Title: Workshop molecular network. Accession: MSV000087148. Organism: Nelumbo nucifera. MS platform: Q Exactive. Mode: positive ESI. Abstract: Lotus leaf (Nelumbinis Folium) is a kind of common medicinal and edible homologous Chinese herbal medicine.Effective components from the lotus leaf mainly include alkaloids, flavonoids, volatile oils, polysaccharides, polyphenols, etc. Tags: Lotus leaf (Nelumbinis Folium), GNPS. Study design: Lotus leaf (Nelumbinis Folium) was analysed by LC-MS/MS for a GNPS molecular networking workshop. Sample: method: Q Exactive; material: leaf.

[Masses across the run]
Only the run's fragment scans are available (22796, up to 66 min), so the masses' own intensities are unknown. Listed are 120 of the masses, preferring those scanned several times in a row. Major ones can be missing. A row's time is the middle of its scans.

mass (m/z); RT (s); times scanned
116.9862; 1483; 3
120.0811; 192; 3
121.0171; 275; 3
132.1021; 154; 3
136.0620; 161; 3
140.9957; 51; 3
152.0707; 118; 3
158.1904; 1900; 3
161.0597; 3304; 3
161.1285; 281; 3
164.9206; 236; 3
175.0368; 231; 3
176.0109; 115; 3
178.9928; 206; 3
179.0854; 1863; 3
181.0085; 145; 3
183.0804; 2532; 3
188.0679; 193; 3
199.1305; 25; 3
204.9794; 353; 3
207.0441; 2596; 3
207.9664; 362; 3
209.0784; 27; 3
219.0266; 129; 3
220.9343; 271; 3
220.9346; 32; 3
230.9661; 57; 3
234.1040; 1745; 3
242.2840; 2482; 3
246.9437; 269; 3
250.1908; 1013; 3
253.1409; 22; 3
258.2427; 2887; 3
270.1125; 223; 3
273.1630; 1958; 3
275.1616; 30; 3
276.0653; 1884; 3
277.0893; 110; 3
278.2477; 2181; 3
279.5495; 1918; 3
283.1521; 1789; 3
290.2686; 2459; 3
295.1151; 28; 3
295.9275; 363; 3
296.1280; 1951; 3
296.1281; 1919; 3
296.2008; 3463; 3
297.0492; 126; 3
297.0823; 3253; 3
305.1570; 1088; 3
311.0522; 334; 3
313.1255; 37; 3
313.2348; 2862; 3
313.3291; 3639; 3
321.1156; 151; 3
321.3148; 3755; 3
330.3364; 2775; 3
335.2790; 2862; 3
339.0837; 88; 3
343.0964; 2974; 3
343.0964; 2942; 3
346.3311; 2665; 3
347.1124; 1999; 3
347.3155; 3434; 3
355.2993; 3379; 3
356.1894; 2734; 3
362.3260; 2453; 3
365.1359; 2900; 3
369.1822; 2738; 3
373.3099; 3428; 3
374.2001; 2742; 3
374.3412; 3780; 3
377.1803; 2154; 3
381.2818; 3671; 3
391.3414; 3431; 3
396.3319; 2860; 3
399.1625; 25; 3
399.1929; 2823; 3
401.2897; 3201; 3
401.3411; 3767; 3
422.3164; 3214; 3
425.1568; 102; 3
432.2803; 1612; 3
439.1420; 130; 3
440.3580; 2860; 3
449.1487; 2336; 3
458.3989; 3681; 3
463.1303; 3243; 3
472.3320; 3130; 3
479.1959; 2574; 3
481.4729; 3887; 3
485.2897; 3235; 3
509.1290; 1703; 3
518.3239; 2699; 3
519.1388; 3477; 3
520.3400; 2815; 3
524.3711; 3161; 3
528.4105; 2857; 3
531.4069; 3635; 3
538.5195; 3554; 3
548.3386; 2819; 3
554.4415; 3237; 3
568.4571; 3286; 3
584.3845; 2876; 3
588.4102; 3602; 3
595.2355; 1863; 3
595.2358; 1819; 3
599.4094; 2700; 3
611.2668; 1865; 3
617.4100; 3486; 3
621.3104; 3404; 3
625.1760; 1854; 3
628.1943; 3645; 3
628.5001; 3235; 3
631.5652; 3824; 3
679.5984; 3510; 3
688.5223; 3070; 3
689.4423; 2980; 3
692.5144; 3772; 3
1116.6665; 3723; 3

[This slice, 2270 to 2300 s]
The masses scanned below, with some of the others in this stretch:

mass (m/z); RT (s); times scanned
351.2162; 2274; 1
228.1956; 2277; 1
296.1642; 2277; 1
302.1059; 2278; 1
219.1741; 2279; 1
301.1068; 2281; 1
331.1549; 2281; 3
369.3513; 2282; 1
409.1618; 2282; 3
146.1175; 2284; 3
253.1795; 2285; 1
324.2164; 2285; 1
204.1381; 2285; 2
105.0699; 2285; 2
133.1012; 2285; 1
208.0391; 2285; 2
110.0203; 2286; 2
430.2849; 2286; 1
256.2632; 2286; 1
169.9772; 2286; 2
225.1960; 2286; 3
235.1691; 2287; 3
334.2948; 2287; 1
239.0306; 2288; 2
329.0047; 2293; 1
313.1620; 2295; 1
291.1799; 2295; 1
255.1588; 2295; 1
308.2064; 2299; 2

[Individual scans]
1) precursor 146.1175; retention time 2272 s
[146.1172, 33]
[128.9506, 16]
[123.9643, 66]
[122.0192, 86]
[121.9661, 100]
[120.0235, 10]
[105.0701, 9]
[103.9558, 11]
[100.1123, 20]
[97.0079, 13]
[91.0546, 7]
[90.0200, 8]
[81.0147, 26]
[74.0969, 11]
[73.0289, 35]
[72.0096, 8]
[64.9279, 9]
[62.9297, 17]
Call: Losses from the precursor: CH2O2 to 100.1123. Peaks explained: 100.1123 C6H14N+, 74.0969 C4H12N+, 73.0289 C3H5O2+. Best ion formula, uncertain: C7H16NO2+. Much of the strong signal is not assigned to this ion.

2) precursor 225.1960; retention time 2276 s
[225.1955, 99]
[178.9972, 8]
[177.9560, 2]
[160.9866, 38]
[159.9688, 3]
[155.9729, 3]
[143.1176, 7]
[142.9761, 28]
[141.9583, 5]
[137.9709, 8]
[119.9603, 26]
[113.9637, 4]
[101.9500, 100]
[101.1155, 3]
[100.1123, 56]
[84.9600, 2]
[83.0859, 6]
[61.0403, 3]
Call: Peaks explained: 143.1176 C7H15N2O+, 100.1123 C6H14N+, 83.0859 C6H11+. Ion formula C13H25N2O+; adduct and structure open. Much of the strong signal is not assigned to this ion.

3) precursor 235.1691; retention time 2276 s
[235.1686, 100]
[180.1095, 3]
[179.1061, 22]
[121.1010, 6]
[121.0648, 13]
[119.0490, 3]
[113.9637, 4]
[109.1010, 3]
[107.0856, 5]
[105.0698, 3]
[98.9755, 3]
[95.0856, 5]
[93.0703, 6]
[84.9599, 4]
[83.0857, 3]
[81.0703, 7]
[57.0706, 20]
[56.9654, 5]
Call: Peaks explained: 179.1061 C11H15O2+, 121.1010 C9H13+, 121.0648 C8H9O+, 93.0703 C7H9+, 81.0703 C6H9+, 57.0706 C4H9+. Ion C15H23O2+, likely [M+H]+ of C15H22O2; structure open. Confidence 1.00.
Ranked candidates for C15H22O2 [M+H]+:
- 3,5-Ditert-butyl-4-hydroxybenzaldehyde, CC(C)(C)c1cc(C=O)cc(C(C)(C)C)c1O, p=22%
- 3,5-Di-tert-butylsalicylaldehyde, CC(C)(C)c1cc(C=O)c(O)c(C(C)(C)C)c1, p=9%
- something else, p=69%

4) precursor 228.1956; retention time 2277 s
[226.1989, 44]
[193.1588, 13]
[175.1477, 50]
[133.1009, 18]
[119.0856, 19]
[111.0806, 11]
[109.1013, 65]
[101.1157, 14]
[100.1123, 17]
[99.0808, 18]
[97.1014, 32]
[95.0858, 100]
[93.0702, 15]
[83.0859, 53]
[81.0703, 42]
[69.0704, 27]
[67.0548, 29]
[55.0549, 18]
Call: Ion formula C13H26NO2+; adduct and structure open. Confidence 1.00. Likely class: Fatty Acyls.

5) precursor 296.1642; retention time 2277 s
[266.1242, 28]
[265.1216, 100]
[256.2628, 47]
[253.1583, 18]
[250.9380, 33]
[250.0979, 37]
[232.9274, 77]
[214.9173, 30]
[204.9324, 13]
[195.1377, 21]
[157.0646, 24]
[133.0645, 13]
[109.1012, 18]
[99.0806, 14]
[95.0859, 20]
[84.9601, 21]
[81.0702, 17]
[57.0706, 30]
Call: Losses from the precursor: CH5N to 265.1216, HNCO to 253.1583. Peaks explained: 265.1216 C18H17O2+, 57.0706 C4H9+. Ion formula C19H22NO2+; adduct and structure open.

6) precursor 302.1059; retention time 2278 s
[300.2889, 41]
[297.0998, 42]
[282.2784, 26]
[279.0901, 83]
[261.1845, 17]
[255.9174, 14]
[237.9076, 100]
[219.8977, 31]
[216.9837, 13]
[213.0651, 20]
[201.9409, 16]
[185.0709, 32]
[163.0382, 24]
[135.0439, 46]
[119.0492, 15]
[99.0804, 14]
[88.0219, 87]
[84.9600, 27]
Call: Small ions: 99.0804 C6H11O+. Formula: undetermined. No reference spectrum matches.

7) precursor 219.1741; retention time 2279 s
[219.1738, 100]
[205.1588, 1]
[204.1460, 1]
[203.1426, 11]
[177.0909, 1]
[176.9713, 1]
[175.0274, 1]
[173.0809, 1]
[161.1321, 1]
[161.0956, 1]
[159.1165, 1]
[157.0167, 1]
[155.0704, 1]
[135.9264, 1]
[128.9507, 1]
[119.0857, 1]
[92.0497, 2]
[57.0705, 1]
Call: Peaks explained: 205.1588 C14H21O+, 203.1426 C14H19O+, 161.1321 C12H17+, 119.0857 C9H11+. Ion formula C15H23O+; adduct and structure open. Confidence 1.00.
Ranked candidates for C15H24O2 [M+H-H2O]+:
- 3,5-Di-tert-butyl-4-hydroxybenzyl alcohol, CC(C)(C)c1cc(CO)cc(C(C)(C)C)c1O, p=29%
- 2,6-di-tert-butyl-4-methoxyphenol, COc1cc(C(C)(C)C)c(O)c(C(C)(C)C)c1, p=5%
- something else, p=66%

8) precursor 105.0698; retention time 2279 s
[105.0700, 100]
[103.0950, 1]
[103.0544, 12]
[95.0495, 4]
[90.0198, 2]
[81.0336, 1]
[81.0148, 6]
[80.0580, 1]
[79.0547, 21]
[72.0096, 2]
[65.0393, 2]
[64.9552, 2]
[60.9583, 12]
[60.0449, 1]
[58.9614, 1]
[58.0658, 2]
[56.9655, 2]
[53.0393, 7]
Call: Fragment formulas: 79.0547 C6H7+, 65.0393 C5H5+, 53.0393 C4H5+. Ion formula C8H9+; adduct and structure open.

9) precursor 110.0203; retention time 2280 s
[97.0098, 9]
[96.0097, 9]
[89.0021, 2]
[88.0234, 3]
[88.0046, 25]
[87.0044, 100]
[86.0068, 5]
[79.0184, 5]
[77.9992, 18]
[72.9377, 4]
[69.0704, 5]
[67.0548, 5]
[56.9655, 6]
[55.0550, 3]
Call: Likely inorganic or metal-containing ion. Confidence 0.91.

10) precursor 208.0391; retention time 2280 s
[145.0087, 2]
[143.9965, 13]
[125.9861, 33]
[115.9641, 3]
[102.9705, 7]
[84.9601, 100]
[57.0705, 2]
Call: Likely inorganic or metal-containing ion. Confidence 0.80.

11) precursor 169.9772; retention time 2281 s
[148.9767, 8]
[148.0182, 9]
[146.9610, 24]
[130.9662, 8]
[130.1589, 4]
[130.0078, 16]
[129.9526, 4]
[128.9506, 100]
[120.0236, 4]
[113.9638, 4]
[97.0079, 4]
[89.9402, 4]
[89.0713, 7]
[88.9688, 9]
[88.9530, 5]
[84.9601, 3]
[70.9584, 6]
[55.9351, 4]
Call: Likely inorganic or metal-containing ion. Confidence 0.80.

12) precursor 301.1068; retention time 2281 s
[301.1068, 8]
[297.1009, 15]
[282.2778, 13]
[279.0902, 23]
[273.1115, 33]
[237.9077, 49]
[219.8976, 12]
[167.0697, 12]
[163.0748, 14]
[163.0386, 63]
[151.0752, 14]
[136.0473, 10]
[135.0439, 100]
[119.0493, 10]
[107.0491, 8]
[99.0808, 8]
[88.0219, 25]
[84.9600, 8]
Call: Fragments: 273.1115 C16H17O4+, 163.0748 C10H11O2+, 163.0386 C9H7O3+, 135.0439 C8H7O2+. Ion formula C17H17O5+; adduct and structure open. Confidence 0.99.
Ranked candidates for C17H16O5 [M+H]+:
- Sparticarpin, COc1cc2c(cc1OC)C1Oc3cc(O)ccc3C1CO2, p=9%
- COc1ccc(C2COc3cc(O)ccc3C2=O)c(OC)c1, p=9%
- Secundiflorol i, COc1cc2c(cc1OC)C1COc3cc(O)ccc3C1O2, p=7%
- 3-(3,4-dimethoxyphenyl)-7-hydroxy-2,3-dihydrochromen-4-one, COc1ccc(C2COc3cc(O)ccc3C2=O)cc1OC, p=3%
- something else, p=72%

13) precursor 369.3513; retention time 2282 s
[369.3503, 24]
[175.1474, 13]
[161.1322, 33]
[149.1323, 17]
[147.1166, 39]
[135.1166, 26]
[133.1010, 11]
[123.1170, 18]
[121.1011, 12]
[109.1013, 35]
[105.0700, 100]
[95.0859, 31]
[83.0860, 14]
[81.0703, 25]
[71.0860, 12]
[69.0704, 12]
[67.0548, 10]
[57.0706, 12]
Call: Fragment formulas: 161.1322 C12H17+, 147.1166 C11H15+, 109.1013 C8H13+, 105.0700 C8H9+. Ion formula C27H45+; adduct and structure open. Confidence 1.00. Likely class: Steroids and steroid derivatives.

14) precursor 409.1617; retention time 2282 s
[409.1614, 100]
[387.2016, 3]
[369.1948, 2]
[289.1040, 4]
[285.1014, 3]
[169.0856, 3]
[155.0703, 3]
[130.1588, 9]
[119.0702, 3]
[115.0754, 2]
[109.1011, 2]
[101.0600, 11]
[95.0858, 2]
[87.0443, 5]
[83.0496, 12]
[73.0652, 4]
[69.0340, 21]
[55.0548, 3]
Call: Fragment formulas: 101.0600 C5H9O2+, 87.0443 C4H7O2+, 83.0496 C5H7O+, 69.0340 C4H5O+. Best ion formula, uncertain: C22H26NaO6+. Confidence 0.60.

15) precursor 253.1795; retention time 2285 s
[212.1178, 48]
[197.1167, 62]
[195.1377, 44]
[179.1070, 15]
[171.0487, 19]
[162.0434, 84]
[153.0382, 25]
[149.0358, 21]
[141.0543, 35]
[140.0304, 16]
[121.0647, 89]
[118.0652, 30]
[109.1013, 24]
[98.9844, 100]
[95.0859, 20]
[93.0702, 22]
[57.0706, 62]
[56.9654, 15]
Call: Losses from the precursor: C4H8 to 197.1167. Peaks explained: 197.1167 C11H17O3+, 195.1377 C12H19O2+, 141.0543 C7H9O3+, 121.0647 C8H9O+, 109.1013 C8H13+, 57.0706 C4H9+. Ion C15H25O3+, likely [M+H]+ of C15H24O3; structure open. Confidence 0.91.

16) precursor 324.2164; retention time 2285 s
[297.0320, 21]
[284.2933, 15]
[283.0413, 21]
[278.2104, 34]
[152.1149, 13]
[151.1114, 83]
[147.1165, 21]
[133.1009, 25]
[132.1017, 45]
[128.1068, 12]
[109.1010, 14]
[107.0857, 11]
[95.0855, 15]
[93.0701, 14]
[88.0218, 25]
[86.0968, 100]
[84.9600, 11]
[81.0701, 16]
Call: Fragments: 151.1114 C10H15O+, 147.1165 C11H15+, 133.1009 C10H13+, 132.1017 C6H14NO2+, 86.0968 C5H12N+, 81.0701 C6H9+. Level 3: C18H29NO4 | [M+H]+ | JA-L-Ile or isomer | CCC=CCC1C(=O)CCC1CC(=O)NC(C(=O)O)C(C)CC. (Carboxylic acids and derivatives)

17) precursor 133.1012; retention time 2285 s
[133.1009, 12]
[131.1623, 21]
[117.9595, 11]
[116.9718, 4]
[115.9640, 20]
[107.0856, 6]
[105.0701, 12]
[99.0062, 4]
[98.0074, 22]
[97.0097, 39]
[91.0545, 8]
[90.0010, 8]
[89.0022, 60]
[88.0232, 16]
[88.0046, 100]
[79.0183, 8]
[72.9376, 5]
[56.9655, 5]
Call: Losses from the precursor: C2H4 to 105.0701. Best ion formula, uncertain: C10H13+. May be an in-source fragment. Much of the strong signal is not assigned to this ion.

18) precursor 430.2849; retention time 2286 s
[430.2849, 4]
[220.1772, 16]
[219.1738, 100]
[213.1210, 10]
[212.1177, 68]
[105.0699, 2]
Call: Fragments: 219.1738 C15H23O+, 212.1177 C13H14N3+. Best ion formula, uncertain: C28H36N3O+. Confidence 0.63.
Ranked candidates for C28H35N3O [M+H]+:
- CC(C)(C)c1cc(CNC(=Nc2ccccc2)Nc2ccccc2)cc(C(C)(C)C)c1O (in silico), p=13%
- something else, p=87%

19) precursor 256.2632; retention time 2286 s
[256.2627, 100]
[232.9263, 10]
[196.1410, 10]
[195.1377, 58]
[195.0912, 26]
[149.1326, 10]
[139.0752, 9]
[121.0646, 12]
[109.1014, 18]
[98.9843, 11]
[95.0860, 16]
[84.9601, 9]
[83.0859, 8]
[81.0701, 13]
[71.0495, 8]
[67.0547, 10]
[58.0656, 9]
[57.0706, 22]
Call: Best ion formula, uncertain: C16H34NO+. A better scan would help confirm this.

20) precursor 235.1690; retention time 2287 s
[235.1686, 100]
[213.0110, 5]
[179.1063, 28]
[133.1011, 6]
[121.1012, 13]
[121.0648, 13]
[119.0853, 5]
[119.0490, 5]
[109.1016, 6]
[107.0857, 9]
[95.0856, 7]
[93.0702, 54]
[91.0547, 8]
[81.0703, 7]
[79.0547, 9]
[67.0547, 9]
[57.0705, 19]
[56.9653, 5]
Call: Assigned ions: 179.1063 C11H15O2+, 121.1012 C9H13+, 121.0648 C8H9O+, 93.0702 C7H9+, 79.0547 C6H7+, 57.0705 C4H9+. Ion C15H23O2+, likely [M+H]+ of C15H22O2; structure open. Confidence 1.00.
Ranked candidates for C15H22O2 [M+H]+:
- 3,5-Ditert-butyl-4-hydroxybenzaldehyde, CC(C)(C)c1cc(C=O)cc(C(C)(C)C)c1O, p=6%
- 3,5-Di-tert-butylbenzoic acid, CC(C)(C)c1cc(C(=O)O)cc(C(C)(C)C)c1, p=5%
- something else, p=89%

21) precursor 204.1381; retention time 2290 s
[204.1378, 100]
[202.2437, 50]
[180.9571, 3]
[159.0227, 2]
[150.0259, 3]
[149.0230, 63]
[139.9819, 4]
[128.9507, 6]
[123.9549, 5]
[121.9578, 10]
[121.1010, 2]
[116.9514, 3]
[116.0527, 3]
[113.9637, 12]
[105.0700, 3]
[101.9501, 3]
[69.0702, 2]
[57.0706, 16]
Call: Best ion formula, uncertain: C13H18NO+. This spectrum alone may not be enough to confirm it. Much of the strong signal is not assigned to this ion.

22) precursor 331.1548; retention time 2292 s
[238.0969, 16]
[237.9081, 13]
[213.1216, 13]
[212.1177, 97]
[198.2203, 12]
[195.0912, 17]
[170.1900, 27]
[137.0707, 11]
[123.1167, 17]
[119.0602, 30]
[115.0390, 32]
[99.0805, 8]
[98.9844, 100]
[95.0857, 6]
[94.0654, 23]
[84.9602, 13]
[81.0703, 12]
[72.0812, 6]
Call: Small ions: 123.1167 C9H15+, 119.0602 C7H7N2+, 115.0390 C5H7O3+, 94.0654 C6H8N+, 81.0703 C6H9+. Formula: undetermined. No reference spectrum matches.

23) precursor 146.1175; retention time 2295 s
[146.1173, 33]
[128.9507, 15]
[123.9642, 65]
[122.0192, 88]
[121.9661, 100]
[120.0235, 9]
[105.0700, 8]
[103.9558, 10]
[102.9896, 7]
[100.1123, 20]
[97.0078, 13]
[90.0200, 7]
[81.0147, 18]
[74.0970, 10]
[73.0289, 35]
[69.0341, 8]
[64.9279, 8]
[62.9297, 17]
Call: Losses from the precursor: CH2O2 to 100.1123. Assigned ions: 100.1123 C6H14N+, 74.0970 C4H12N+, 73.0289 C3H5O2+, 69.0341 C4H5O+. Best ion formula, uncertain: C7H16NO2+. Much of the strong signal is not assigned to this ion.

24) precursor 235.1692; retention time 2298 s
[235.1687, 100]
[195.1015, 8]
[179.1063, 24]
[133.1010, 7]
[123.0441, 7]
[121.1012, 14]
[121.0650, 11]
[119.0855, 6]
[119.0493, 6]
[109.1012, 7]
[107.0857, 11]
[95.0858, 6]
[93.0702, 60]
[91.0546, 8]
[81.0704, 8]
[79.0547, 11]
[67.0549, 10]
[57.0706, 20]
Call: Assigned product ions: 179.1063 C11H15O2+, 93.0702 C7H9+, 57.0706 C4H9+. Ion formula C15H23O2+; adduct and structure open. Confidence 1.00.

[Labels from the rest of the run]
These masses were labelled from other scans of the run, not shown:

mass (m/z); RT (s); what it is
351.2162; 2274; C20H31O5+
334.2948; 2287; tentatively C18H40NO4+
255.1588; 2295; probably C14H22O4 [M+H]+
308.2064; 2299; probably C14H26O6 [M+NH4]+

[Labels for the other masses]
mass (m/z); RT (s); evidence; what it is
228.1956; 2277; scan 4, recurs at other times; C13H26NO2+ (perhaps background, or a peak's tail)
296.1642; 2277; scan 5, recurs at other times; probably C19H22NO2+ (perhaps background, or a peak's tail)
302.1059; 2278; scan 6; not assigned
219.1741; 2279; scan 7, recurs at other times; C15H23O+ (perhaps background, or a peak's tail)
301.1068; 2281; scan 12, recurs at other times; C17H17O5+ (perhaps background, or a peak's tail)
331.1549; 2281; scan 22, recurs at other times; not assigned (perhaps background, or a peak's tail)
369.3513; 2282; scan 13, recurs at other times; C27H45+ (perhaps background, or a peak's tail)
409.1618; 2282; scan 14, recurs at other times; tentatively C22H26NaO6+ (perhaps background, or a peak's tail)
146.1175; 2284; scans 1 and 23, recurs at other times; tentatively C7H16NO2+ (the spectrum may be mixed) (perhaps background, or a peak's tail)
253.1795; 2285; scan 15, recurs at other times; probably C15H24O3 [M+H]+ (perhaps background, or a peak's tail)
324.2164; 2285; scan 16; tentatively JA-L-Ile or an isomer, C18H29NO4 [M+H]+
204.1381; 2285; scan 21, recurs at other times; tentatively C13H18NO+ (the spectrum may be mixed) (perhaps background, or a peak's tail)
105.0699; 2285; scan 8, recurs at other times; probably C8H9+ (perhaps background, or a peak's tail)
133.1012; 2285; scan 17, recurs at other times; tentatively C10H13+ (the spectrum may be mixed) (perhaps background, or a peak's tail)
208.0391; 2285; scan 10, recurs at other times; probably an inorganic or metal-containing ion (perhaps background, or a peak's tail)
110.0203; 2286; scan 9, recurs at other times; probably an inorganic or metal-containing ion (perhaps background, or a peak's tail)
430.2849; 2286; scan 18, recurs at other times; tentatively C28H36N3O+ (perhaps background, or a peak's tail)
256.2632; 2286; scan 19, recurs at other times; tentatively C16H34NO+ (perhaps background, or a peak's tail)
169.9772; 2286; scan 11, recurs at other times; probably an inorganic or metal-containing ion (perhaps background, or a peak's tail)
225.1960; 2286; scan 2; probably C13H25N2O+ (the spectrum may be mixed)
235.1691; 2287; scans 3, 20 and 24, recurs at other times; probably C15H22O2 [M+H]+ (perhaps background, or a peak's tail)
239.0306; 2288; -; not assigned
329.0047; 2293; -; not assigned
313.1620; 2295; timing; probably [M+Na]+ of the molecule that gives 308.2064 (C14H26O6)
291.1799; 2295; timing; probably [M+H]+ of the molecule that gives 308.2064 (C14H26O6)

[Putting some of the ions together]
- At 2299 s, 3 masses probably come from one molecule, C14H26O6: 308.2064 [M+NH4]+, 291.1799 [M+H]+ and 313.1620 [M+Na]+.